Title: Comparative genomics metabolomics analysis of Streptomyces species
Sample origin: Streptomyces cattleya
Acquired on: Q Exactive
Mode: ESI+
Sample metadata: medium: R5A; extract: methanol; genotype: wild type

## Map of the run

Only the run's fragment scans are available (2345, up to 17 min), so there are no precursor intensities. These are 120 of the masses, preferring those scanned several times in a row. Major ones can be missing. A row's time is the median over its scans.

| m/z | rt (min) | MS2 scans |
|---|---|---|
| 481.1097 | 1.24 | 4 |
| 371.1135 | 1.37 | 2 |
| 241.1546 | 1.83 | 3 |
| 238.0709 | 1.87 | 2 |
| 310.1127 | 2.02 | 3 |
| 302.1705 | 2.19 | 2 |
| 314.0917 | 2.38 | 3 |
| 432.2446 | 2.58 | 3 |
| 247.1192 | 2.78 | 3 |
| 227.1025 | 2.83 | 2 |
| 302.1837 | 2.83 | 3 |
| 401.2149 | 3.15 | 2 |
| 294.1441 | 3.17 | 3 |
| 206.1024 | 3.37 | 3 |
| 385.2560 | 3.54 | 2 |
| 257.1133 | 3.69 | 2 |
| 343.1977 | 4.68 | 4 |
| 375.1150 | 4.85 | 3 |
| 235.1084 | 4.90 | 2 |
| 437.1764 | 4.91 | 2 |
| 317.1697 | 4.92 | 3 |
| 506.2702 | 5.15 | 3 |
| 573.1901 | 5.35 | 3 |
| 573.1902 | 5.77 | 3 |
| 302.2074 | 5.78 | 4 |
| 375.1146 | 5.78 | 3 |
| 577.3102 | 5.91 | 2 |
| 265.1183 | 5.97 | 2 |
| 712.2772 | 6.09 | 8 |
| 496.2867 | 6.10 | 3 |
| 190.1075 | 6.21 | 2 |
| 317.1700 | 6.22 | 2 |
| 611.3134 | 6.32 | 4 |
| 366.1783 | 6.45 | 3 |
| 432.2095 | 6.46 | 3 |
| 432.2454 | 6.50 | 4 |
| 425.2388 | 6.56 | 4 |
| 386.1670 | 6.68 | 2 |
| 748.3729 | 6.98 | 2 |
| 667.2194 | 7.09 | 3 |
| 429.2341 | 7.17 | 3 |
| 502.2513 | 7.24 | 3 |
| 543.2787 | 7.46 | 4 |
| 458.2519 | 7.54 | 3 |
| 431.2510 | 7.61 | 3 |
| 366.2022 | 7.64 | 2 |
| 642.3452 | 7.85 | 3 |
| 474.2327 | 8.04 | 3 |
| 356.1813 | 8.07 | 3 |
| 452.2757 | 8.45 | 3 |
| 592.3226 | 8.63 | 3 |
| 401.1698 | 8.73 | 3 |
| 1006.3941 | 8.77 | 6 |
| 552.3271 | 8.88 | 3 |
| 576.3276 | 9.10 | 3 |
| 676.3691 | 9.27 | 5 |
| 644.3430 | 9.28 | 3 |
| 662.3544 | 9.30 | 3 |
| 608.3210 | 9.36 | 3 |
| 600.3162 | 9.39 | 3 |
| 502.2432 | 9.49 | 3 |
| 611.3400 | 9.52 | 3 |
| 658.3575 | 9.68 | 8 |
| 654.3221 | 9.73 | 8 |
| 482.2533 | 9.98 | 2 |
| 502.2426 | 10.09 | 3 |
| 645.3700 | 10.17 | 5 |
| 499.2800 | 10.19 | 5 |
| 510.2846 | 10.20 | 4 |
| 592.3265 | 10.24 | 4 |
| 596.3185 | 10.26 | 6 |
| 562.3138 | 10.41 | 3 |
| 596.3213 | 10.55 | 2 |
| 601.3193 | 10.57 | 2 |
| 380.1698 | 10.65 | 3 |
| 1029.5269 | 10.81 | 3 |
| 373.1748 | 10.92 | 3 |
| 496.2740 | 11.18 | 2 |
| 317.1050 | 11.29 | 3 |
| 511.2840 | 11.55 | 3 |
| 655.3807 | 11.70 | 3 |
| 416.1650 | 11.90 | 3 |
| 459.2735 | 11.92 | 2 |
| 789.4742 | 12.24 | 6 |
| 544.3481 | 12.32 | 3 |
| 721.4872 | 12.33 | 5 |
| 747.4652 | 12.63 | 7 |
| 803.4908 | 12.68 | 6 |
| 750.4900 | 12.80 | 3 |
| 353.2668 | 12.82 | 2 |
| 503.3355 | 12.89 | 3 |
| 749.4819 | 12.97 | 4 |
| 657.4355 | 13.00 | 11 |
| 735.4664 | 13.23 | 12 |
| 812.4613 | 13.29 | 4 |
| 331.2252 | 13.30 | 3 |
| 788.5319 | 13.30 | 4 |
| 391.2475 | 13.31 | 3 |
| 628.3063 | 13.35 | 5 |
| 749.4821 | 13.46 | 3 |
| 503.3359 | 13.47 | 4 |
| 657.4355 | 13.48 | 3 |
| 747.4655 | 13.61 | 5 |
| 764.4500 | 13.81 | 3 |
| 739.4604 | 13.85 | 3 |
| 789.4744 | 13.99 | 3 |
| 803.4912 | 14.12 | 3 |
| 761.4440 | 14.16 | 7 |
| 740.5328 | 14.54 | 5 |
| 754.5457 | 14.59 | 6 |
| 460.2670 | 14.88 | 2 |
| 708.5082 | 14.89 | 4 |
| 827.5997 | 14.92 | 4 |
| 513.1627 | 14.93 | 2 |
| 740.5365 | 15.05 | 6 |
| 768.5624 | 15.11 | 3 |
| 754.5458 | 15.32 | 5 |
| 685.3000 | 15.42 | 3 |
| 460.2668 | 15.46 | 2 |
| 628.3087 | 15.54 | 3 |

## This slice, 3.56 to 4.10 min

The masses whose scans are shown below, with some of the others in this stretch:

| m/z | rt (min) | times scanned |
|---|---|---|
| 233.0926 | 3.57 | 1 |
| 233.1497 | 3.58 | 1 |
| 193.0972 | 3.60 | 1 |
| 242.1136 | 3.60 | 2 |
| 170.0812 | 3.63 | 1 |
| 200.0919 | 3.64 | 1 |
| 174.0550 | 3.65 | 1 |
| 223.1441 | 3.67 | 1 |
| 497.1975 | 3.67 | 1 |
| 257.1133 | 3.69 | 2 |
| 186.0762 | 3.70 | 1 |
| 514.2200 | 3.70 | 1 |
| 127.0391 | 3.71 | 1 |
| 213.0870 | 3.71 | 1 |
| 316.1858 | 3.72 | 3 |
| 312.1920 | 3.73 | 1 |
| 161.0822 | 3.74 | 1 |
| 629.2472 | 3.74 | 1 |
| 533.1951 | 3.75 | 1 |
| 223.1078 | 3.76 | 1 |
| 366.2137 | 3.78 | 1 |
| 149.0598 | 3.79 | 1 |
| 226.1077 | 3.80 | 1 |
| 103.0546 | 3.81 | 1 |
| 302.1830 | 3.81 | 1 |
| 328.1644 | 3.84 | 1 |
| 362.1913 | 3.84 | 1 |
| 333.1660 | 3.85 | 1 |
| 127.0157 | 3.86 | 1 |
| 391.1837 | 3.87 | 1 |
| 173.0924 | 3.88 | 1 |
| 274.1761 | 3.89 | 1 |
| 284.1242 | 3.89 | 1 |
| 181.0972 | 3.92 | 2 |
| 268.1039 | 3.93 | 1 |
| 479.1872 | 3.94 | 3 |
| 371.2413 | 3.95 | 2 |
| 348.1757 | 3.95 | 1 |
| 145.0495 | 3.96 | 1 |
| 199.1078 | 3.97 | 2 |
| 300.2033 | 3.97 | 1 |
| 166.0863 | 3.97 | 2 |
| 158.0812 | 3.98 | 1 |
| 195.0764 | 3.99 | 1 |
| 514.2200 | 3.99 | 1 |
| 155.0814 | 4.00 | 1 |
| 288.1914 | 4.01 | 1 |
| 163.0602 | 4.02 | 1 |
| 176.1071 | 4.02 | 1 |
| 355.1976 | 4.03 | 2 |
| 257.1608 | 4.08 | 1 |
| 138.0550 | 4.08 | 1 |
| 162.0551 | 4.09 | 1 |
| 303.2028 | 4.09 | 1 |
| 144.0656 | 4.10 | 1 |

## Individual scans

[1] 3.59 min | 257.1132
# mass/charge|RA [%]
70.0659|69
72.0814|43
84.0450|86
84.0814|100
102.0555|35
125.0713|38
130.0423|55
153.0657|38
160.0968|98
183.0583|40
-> Ion C11H17N2O5+, likely [M+H]+ of C11H16N2O5; structure open.
Peak assignments: m/z 70.0659 C4H8N+; m/z 72.0814 C4H10N+; m/z 84.0450 C4H6NO+; m/z 84.0814 C5H10N+; m/z 102.0555 C4H8NO2+; m/z 125.0713 C6H9N2O+; m/z 130.0423 C9H6O+•; m/z 153.0657 C7H9N2O2+; m/z 160.0968 C7H14NO3+

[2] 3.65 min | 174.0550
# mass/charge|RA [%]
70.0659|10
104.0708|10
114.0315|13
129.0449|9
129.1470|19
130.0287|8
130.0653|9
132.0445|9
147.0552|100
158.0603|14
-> Best ion formula, uncertain: C10H8NO2+. Some main peaks are unassigned, so the spectrum may be mixed.

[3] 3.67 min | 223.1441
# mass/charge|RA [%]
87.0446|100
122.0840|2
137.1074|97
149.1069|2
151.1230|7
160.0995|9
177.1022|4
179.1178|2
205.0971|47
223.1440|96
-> Ion formula C12H19N2O2+; adduct and structure open.
Peak assignments: m/z 87.0446 C4H7O2+; m/z 137.1074 C8H13N2+; m/z 151.1230 C9H15N2+; m/z 223.1440 precursor

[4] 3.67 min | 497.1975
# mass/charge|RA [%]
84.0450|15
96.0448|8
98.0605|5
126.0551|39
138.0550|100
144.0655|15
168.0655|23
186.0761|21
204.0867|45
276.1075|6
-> [M+H]+, C19H32N2O13, CC(=O)NC1C(OC2C(CO)OC(O)C(NC(C)=O)C2OC(C)C(=O)O)OC(CO)C(O)C1O, (NAG)(NAM)-None [level 2].
Peak assignments: m/z 84.0450 C4H6NO+; m/z 98.0605 C5H8NO+; m/z 126.0551 C6H8NO2+; m/z 138.0550 C7H8NO2+; m/z 144.0655 C6H10NO3+; m/z 168.0655 C8H10NO3+; m/z 186.0761 C8H12NO4+; m/z 204.0867 C8H14NO5+ HexNAc oxonium; m/z 276.1075 C11H18NO7+ (piece *C1C(CO)OC(O)C(NC(C)=O)C1OC(C)C(=O)O)

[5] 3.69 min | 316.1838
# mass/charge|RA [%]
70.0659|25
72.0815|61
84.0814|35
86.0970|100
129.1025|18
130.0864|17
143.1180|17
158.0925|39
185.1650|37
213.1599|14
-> By mass alone: 143.1180 C7H15N2O+, 130.0864 C6H12NO2+, 129.1025 C6H13N2O+, 86.0970 C5H12N+, 84.0814 C5H10N+. Commonly read as 86.0970 (leucine or isoleucine immonium), 84.0814 (lysine or pipecolate immonium), though other structures fit.

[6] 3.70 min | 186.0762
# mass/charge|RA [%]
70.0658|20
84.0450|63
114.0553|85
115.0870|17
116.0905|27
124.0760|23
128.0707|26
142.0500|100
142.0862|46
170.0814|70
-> Ion formula C8H12NO4+; adduct and structure open.
Peak assignments: m/z 70.0658 C4H8N+; m/z 84.0450 C4H6NO+; m/z 114.0553 C5H8NO2+; m/z 124.0760 C7H10NO+; m/z 128.0707 C6H10NO2+; m/z 142.0500 C6H8NO3+; m/z 142.0862 C7H12NO2+

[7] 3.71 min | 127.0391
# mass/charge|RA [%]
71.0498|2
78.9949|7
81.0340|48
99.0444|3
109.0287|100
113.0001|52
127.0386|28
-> Ion formula C6H7O3+; adduct and structure open.
Peak assignments: m/z 81.0340 C5H5O+; m/z 109.0287 C6H5O2+; m/z 127.0386 precursor

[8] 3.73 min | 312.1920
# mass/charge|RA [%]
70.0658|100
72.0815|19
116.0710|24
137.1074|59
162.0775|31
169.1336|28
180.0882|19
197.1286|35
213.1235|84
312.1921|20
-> [M+H]+ of C15H25N3O4: Val-pro-pro, CC(C)C(N)C(=O)N1CCCC1C(=O)N1CCCC1C(=O)O, or an isomer much like it.
Peak assignments: m/z 70.0658 C4H8N+; m/z 72.0815 C4H10N+; m/z 116.0710 C5H10NO2+; m/z 137.1074 C8H13N2+; m/z 169.1336 C9H17N2O+; m/z 197.1286 C10H17N2O2+; m/z 213.1235 C10H17N2O3+; m/z 312.1921 precursor

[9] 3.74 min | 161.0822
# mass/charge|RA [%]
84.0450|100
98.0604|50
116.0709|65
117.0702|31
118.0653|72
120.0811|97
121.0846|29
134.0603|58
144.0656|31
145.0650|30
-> Best ion formula, uncertain: C8H9N4+. This spectrum alone may not be enough to confirm it. Some main peaks are unassigned, so the spectrum may be mixed.

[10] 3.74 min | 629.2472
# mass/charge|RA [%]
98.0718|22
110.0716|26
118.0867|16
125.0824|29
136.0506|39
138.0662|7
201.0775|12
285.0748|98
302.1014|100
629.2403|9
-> By mass alone: 138.0662 C6H8N3O+, 125.0824 C5H9N4+, 118.0867 C5H12NO2+, 110.0716 C5H8N3+, 98.0718 C4H8N3+. Commonly read as 110.0716 (histidine immonium), though other structures fit.

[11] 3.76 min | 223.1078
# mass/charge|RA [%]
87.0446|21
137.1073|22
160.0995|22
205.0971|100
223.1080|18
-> Ion C11H15N2O3+, likely [M+H]+ of C11H14N2O3; structure open.
Peak assignments: m/z 87.0446 C4H7O2+; m/z 137.1073 C8H13N2+; m/z 160.0995 C10H12N2+•; m/z 205.0971 C11H13N2O2+; m/z 223.1080 precursor

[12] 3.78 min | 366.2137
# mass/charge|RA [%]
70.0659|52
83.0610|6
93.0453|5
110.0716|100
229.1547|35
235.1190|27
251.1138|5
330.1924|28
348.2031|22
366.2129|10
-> Ion C17H28N5O4+, likely [M+H]+ of C17H27N5O4; structure open.
Peak assignments: m/z 70.0659 C4H8N+; m/z 83.0610 C4H7N2+; m/z 93.0453 C5H5N2+; m/z 110.0716 C5H8N3+; m/z 229.1547 C11H21N2O3+; m/z 235.1190 C11H15N4O2+; m/z 251.1138 C11H15N4O3+; m/z 330.1924 C17H24N5O2+; m/z 348.2031 C17H26N5O3+; m/z 366.2129 precursor
Chance of each structure for C17H27N5O4 [M+H]+: CC(C)CC(NC(=O)C1CCCN1C(=O)C(N)Cc1cnc[nH]1)C(=O)O (28%); CCC(C)C(NC(=O)C1CCCN1C(=O)C(N)Cc1cnc[nH]1)C(=O)O (17%); not listed (55%)

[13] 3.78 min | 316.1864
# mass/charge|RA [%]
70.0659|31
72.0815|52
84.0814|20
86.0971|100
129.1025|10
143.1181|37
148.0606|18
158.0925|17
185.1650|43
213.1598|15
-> Ion C14H26N3O5+, likely [M+H]+ of C14H25N3O5; structure open.
Peak assignments: m/z 70.0659 C4H8N+; m/z 72.0815 C4H10N+; m/z 84.0814 C5H10N+; m/z 86.0971 C5H12N+; m/z 129.1025 C6H13N2O+; m/z 143.1181 C7H15N2O+; m/z 148.0606 C5H10NO4+; m/z 158.0925 C6H12N3O2+; m/z 185.1650 C10H21N2O+; m/z 213.1598 C11H21N2O2+

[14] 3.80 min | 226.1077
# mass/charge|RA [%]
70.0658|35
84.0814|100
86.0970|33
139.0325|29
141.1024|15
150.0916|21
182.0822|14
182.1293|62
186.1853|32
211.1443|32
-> Best ion formula, uncertain: C11H16NO4+. Another ion of the same compound would help confirm this.
Peak assignments: m/z 70.0658 C4H8N+; m/z 84.0814 C5H10N+; m/z 86.0970 C5H12N+; m/z 150.0916 C9H12NO+; m/z 182.0822 C9H12NO3+

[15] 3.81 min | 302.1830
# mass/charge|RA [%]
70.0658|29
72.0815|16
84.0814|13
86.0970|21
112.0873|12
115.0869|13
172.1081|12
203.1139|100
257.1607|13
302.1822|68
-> Ion C12H24N5O4+, likely [M+H]+ of C12H23N5O4; structure open.
Peak assignments: m/z 70.0658 C4H8N+; m/z 72.0815 C4H10N+; m/z 84.0814 C5H10N+; m/z 86.0970 C5H12N+; m/z 112.0873 C5H10N3+; m/z 115.0869 C5H11N2O+; m/z 172.1081 C7H14N3O2+; m/z 203.1139 C7H15N4O3+; m/z 257.1607 C11H21N4O3+; m/z 302.1822 precursor

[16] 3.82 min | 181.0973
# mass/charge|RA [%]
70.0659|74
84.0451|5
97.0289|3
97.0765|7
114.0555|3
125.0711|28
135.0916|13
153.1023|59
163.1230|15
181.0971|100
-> Ion formula C9H13N2O2+; adduct and structure open.
Peak assignments: m/z 70.0659 C4H8N+; m/z 84.0451 C4H6NO+; m/z 97.0289 C5H5O2+; m/z 97.0765 C5H9N2+; m/z 125.0711 C6H9N2O+; m/z 135.0916 C8H11N2+; m/z 153.1023 C8H13N2O+; m/z 181.0971 precursor
Chance of each structure: O=C1NC(CCO)C(=O)N2CCCC12 as [M+H-H2O]+ (13%); CC=C1NC(=O)C2CCCN2C1=O as [M+H]+ (10%); not listed (77%)

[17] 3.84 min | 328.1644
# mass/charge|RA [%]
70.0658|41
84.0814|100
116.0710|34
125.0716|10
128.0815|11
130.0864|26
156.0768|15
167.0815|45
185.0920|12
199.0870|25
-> By mass alone: 167.0815 C8H11N2O2+, 156.0768 C6H10N3O2+, 130.0864 C6H12NO2+, 125.0716 C6H9N2O+, 116.0710 C5H10NO2+, 84.0814 C5H10N+. Commonly read as 84.0814 (lysine or pipecolate immonium), though other structures fit.

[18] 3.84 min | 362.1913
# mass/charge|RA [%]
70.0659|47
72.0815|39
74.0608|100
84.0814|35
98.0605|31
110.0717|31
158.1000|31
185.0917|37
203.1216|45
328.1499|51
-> Ion C15H28N3O7+, likely [M+H]+ of C15H27N3O7; structure open. This scan alone may not settle the call.
Peak assignments: m/z 70.0659 C4H8N+; m/z 72.0815 C4H10N+; m/z 74.0608 C3H8NO+; m/z 84.0814 C5H10N+; m/z 98.0605 C5H8NO+; m/z 110.0717 C5H8N3+; m/z 185.0917 C8H13N2O3+; m/z 328.1499 C14H22N3O6+

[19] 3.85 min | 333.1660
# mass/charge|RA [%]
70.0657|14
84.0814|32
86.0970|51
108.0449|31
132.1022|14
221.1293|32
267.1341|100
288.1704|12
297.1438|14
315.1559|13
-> Neutral losses: H2O to 315.1559. Ranked ion formulas (unconfirmed): C14H25N2O7+ 0.84. If right, neutral C14H24N2O7, [M+H]+. Assuming C14H25N2O7+: peaks explained: 315.1559 C14H23N2O6+, 267.1341 C13H19N2O4+, 221.1293 C12H17N2O2+, 132.1022 C6H14NO2+, 108.0449 C6H6NO+, 86.0970 C5H12N+, 84.0814 C5H10N+, 70.0657 C4H8N+.

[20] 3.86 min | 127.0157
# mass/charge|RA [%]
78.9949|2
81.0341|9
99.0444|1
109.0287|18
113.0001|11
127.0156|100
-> Ion formula C2H8O4P+; adduct and structure open.

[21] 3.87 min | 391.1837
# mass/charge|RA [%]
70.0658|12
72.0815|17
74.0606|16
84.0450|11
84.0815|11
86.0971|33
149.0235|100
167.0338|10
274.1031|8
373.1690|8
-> By mass alone: 84.0450 C4H6NO+, 74.0606 C3H8NO+.

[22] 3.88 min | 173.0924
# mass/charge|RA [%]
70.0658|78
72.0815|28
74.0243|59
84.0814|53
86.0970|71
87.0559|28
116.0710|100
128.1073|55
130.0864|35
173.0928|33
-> Ion C7H13N2O3+, likely [M+H]+ of C7H12N2O3; structure open. Class: Carboxylic acids and derivatives.
Peak assignments: m/z 70.0658 C4H8N+; m/z 72.0815 C4H10N+; m/z 74.0243 C2H4NO2+; m/z 84.0814 C5H10N+; m/z 86.0970 C5H12N+; m/z 87.0559 C3H7N2O+; m/z 116.0710 C5H10NO2+; m/z 130.0864 C6H12NO2+; m/z 173.0928 precursor
Chance of each structure for C7H12N2O3 [M+H]+: Glycyl-L-proline, NCC(=O)N1CCCC1C(=O)O (44%); not listed (56%)

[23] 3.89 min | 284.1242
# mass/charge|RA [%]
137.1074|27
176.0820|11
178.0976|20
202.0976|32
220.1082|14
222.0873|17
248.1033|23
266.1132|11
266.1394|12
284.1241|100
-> Ion C12H18N3O5+, likely [M+H]+ of C12H17N3O5; structure open.
Peak assignments: m/z 137.1074 C8H13N2+; m/z 176.0820 C9H10N3O+; m/z 178.0976 C9H12N3O+; m/z 202.0976 C11H12N3O+; m/z 220.1082 C11H14N3O2+; m/z 222.0873 C10H12N3O3+; m/z 248.1033 C12H14N3O3+; m/z 266.1132 C12H16N3O4+; m/z 284.1241 precursor

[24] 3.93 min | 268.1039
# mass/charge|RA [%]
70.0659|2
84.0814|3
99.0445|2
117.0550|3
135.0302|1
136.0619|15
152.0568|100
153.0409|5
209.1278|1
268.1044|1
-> Neutral formula C10H13N5O4 ([M+H]+); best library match 2'-Deoxyguanosine, SMILES N=c1nc(O)c2ncn(C3CC(O)C(CO)O3)c2[nH]1.
Peak assignments: m/z 99.0445 C5H7O2+; m/z 117.0550 C5H9O3+ (piece *C1CC(O)C(CO)O1); m/z 135.0302 C5H3N4O+; m/z 152.0568 C5H6N5O+ (piece *n1cnc2c(O)nc(=N)[nH]c21); m/z 153.0409 C5H5N4O2+; m/z 268.1044 precursor

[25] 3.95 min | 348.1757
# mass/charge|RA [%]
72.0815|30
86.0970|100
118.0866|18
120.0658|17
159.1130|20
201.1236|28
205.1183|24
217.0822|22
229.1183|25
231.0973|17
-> Ion C14H26N3O7+, likely [M+H]+ of C14H25N3O7; structure open.
Peak assignments: m/z 72.0815 C4H10N+; m/z 86.0970 C5H12N+; m/z 118.0866 C5H12NO2+; m/z 120.0658 C4H10NO3+; m/z 159.1130 C7H15N2O2+; m/z 201.1236 C9H17N2O3+; m/z 205.1183 C8H17N2O4+; m/z 217.0822 C8H13N2O5+; m/z 229.1183 C10H17N2O4+; m/z 231.0973 C9H15N2O5+
Chance of each structure for C14H25N3O7 [M+H]+: Leu-Asp-Thr, CC(C)CC(N)C(=O)NC(CC(=O)O)C(=O)NC(C(=O)O)C(C)O (9%); Ile-Asp-Thr, CCC(C)C(N)C(=O)NC(CC(=O)O)C(=O)NC(C(=O)O)C(C)O (7%); not listed (84%)

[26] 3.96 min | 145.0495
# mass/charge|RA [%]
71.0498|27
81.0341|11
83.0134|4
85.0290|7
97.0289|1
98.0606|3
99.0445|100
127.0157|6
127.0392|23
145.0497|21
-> Ion formula C6H9O4+; adduct and structure open.
Peak assignments: m/z 71.0498 C4H7O+; m/z 81.0341 C5H5O+; m/z 83.0134 C4H3O2+; m/z 85.0290 C4H5O2+; m/z 99.0445 C5H7O2+; m/z 127.0392 C6H7O3+; m/z 145.0497 precursor

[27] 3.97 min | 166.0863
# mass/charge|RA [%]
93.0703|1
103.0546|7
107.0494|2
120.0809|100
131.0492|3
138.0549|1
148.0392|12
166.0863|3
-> Level 2: Phenylalanine | C9H11NO2 | [M+H]+ | NC(Cc1ccccc1)C(=O)O.
Peak assignments: m/z 93.0703 C7H9+; m/z 103.0546 C8H7+; m/z 107.0494 C7H7O+; m/z 120.0809 C8H10N+; m/z 131.0492 C9H7O+; m/z 166.0863 precursor

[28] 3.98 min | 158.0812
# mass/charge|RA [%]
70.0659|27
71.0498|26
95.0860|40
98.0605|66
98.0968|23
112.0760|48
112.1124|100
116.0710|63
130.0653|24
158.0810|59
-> Ion C7H12NO3+, likely [M+H]+ of C7H11NO3; structure open.
Peak assignments: m/z 70.0659 C4H8N+; m/z 71.0498 C4H7O+; m/z 98.0605 C5H8NO+; m/z 112.0760 C6H10NO+; m/z 116.0710 C5H10NO2+; m/z 158.0810 precursor

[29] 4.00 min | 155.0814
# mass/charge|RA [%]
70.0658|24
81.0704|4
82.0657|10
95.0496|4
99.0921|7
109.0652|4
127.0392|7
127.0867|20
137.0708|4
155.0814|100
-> Likely Cyclo-prolylglycine, O=C1NCC(=O)N2CCCC12 or a close isomer (C7H10N2O2, [M+H]+).
Peak assignments: m/z 70.0658 C4H8N+; m/z 81.0704 C6H9+; m/z 82.0657 C5H8N+; m/z 95.0496 C6H7O+; m/z 99.0921 C5H11N2+; m/z 127.0867 C6H11N2O+; m/z 137.0708 C7H9N2O+; m/z 155.0814 precursor
Chance of each structure for C7H10N2O2 [M+H]+: Cyclo-prolylglycine, O=C1NCC(=O)N2CCCC12 (46%); 3-propylidenepiperazine-2,5-dione, CCC=C1NC(=O)CNC1=O (4%); not listed (50%)

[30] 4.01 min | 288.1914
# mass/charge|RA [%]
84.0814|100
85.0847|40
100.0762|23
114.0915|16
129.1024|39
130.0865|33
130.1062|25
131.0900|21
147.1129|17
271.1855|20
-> Ion C13H26N3O4+, likely [M+H]+ of C13H25N3O4; structure open.
Peak assignments: m/z 84.0814 C5H10N+; m/z 100.0762 C5H10NO+; m/z 114.0915 C6H12NO+; m/z 129.1024 C6H13N2O+; m/z 130.0865 C6H12NO2+; m/z 147.1129 C6H15N2O2+

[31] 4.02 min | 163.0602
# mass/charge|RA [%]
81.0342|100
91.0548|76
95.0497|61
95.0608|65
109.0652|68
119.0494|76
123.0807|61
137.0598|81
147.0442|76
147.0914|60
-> By mass alone: 109.0652 C7H9O+, 95.0608 C5H7N2+, 95.0497 C6H7O+, 91.0548 C7H7+. Commonly read as 91.0548 (benzyl or tropylium), though other structures fit.

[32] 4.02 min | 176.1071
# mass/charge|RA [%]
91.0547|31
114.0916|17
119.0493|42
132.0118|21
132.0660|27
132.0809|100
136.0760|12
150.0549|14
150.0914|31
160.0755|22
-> Ion formula C11H14NO+; adduct and structure open.
Peak assignments: m/z 91.0547 C7H7+; m/z 119.0493 C8H7O+; m/z 132.0809 C9H10N+; m/z 136.0760 C8H10NO+; m/z 150.0914 C9H12NO+; m/z 160.0755 C10H10NO+

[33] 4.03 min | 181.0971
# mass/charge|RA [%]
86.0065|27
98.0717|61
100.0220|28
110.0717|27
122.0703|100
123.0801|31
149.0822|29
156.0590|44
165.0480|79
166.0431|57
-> Best ion formula, uncertain: C9H13N2O2+. Some main peaks are unassigned, so the spectrum may be mixed.

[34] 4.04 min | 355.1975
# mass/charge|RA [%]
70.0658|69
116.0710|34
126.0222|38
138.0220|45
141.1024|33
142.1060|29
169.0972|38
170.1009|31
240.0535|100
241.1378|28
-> Ion C16H27N4O5+, likely [M+H]+ of C16H26N4O5; structure open. This scan alone may not settle the call.
Peak assignments: m/z 70.0658 C4H8N+; m/z 116.0710 C5H10NO2+; m/z 141.1024 C7H13N2O+; m/z 169.0972 C8H13N2O2+
Chance of each structure for C16H26N4O5 [M+H]+: Ala-Ala-Pro-Pro, CC(N)C(=O)NC(C)C(=O)N1CCCC1C(=O)N1CCCC1C(=O)O (18%); CC(N)C(=O)N1CCCC1C(=O)NC(C)C(=O)N1CCCC1C(=O)O (8%); not listed (74%)

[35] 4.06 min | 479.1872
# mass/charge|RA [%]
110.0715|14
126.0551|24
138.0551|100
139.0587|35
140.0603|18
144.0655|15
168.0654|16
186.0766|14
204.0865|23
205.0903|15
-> Likely (NAG)(NAM)-None, CC(=O)NC1C(OC2C(CO)OC(O)C(NC(C)=O)C2OC(C)C(=O)O)OC(CO)C(O)C1O or a close isomer (C19H32N2O13, [M+H-H2O]+). Class: Organooxygen compounds.
Peak assignments: m/z 126.0551 C6H8NO2+; m/z 138.0551 C7H8NO2+; m/z 144.0655 C6H10NO3+; m/z 168.0654 C8H10NO3+; m/z 186.0766 C8H12NO4+; m/z 204.0865 C8H14NO5+
Chance of each structure: (NAG)(NAM)-None, CC(=O)NC1C(OC2C(CO)OC(O)C(NC(C)=O)C2OC(C)C(=O)O)OC(CO)C(O)C1O as [M+H-H2O]+ (12%); (NAG)(anNAM)-None, CC(=O)NC1C(OC2C3COC(O3)C(NC(C)=O)C2OC(C)C(=O)O)OC(CO)C(O)C1O as [M+H]+ (4%); not listed (84%)

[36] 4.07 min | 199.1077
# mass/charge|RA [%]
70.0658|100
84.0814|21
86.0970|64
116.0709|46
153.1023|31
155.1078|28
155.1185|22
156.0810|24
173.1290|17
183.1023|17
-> Ion C9H15N2O3+, likely [M+H]+ of C9H14N2O3; structure open. Class: Carboxylic acids and derivatives.
Peak assignments: m/z 70.0658 C4H8N+; m/z 84.0814 C5H10N+; m/z 86.0970 C5H12N+; m/z 116.0709 C5H10NO2+; m/z 153.1023 C8H13N2O+; m/z 155.1185 C8H15N2O+

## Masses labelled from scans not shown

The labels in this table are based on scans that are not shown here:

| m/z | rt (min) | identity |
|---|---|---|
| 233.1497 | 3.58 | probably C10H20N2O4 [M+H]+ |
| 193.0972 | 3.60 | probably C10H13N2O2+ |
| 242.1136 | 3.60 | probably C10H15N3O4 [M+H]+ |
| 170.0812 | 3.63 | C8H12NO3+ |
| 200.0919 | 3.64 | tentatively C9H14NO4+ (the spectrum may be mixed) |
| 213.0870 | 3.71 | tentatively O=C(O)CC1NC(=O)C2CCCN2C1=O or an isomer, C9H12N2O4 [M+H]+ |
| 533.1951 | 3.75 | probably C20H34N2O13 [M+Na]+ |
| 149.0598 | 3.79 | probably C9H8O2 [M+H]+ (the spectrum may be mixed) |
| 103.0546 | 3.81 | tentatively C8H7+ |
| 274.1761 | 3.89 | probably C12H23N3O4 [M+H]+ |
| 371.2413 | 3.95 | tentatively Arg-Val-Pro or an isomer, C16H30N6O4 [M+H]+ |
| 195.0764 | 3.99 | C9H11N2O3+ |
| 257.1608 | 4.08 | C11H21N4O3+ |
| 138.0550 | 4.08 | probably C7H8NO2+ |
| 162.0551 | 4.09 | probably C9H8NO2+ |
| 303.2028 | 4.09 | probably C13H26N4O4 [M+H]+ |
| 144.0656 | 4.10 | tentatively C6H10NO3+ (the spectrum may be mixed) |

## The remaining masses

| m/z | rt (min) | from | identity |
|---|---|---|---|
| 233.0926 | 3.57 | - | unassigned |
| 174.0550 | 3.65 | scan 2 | tentatively C10H8NO2+ (the spectrum may be mixed) |
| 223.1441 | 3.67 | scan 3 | C12H19N2O2+ |
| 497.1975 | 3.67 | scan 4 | putatively (NAG)(NAM)-None, C19H32N2O13 [M+H]+ |
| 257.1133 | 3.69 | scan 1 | probably C11H16N2O5 [M+H]+ |
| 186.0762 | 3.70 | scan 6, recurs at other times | C8H12NO4+ (perhaps background, or a peak's tail) |
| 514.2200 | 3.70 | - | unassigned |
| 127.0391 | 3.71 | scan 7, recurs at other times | C6H7O3+ (perhaps background, or a peak's tail) |
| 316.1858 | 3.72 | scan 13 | probably C14H25N3O5 [M+H]+ |
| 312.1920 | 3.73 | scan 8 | Val-pro-pro or an isomer, C15H25N3O4 [M+H]+ |
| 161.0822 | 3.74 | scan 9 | tentatively C8H9N4+ (the spectrum may be mixed) |
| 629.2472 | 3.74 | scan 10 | unassigned |
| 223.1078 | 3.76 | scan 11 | probably C11H14N2O3 [M+H]+ |
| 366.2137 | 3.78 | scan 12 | probably C17H27N5O4 [M+H]+ |
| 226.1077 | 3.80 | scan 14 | tentatively C11H16NO4+ |
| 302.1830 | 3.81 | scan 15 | probably C12H23N5O4 [M+H]+ |
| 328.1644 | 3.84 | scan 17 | unassigned |
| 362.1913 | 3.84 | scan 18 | probably C15H27N3O7 [M+H]+ |
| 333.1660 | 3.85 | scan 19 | unassigned |
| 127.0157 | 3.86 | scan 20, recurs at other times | probably C2H8O4P+ (perhaps background, or a peak's tail) |
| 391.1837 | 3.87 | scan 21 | unassigned |
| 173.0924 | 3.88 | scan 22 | probably C7H12N2O3 [M+H]+ |
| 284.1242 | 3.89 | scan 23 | probably C12H17N3O5 [M+H]+ |
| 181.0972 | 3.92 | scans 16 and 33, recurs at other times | C9H13N2O2+ (perhaps background, or a peak's tail) |
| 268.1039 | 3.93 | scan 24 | putatively 2'-Deoxyguanosine, C10H13N5O4 [M+H]+ |
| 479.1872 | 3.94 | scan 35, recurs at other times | likely (NAG)(NAM)-None or an isomer, C19H32N2O13 [M+H-H2O]+ (perhaps background, or a peak's tail) |
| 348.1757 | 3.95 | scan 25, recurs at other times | probably C14H25N3O7 [M+H]+ (perhaps background, or a peak's tail) |
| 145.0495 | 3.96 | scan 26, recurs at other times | C6H9O4+ (perhaps background, or a peak's tail) |
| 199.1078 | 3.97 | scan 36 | probably C9H14N2O3 [M+H]+ |
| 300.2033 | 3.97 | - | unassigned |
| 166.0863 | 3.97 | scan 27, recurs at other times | putatively Phenylalanine, C9H11NO2 [M+H]+ (perhaps background, or a peak's tail) |
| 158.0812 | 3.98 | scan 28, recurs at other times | probably C7H11NO3 [M+H]+ (perhaps background, or a peak's tail) |
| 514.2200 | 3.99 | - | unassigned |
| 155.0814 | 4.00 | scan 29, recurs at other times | likely Cyclo-prolylglycine or an isomer, C7H10N2O2 [M+H]+ (perhaps background, or a peak's tail) |
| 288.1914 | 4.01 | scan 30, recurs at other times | probably C13H25N3O4 [M+H]+ (perhaps background, or a peak's tail) |
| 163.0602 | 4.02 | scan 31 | unassigned |
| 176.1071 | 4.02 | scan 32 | C11H14NO+ |
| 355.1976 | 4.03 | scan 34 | probably C16H26N4O5 [M+H]+ |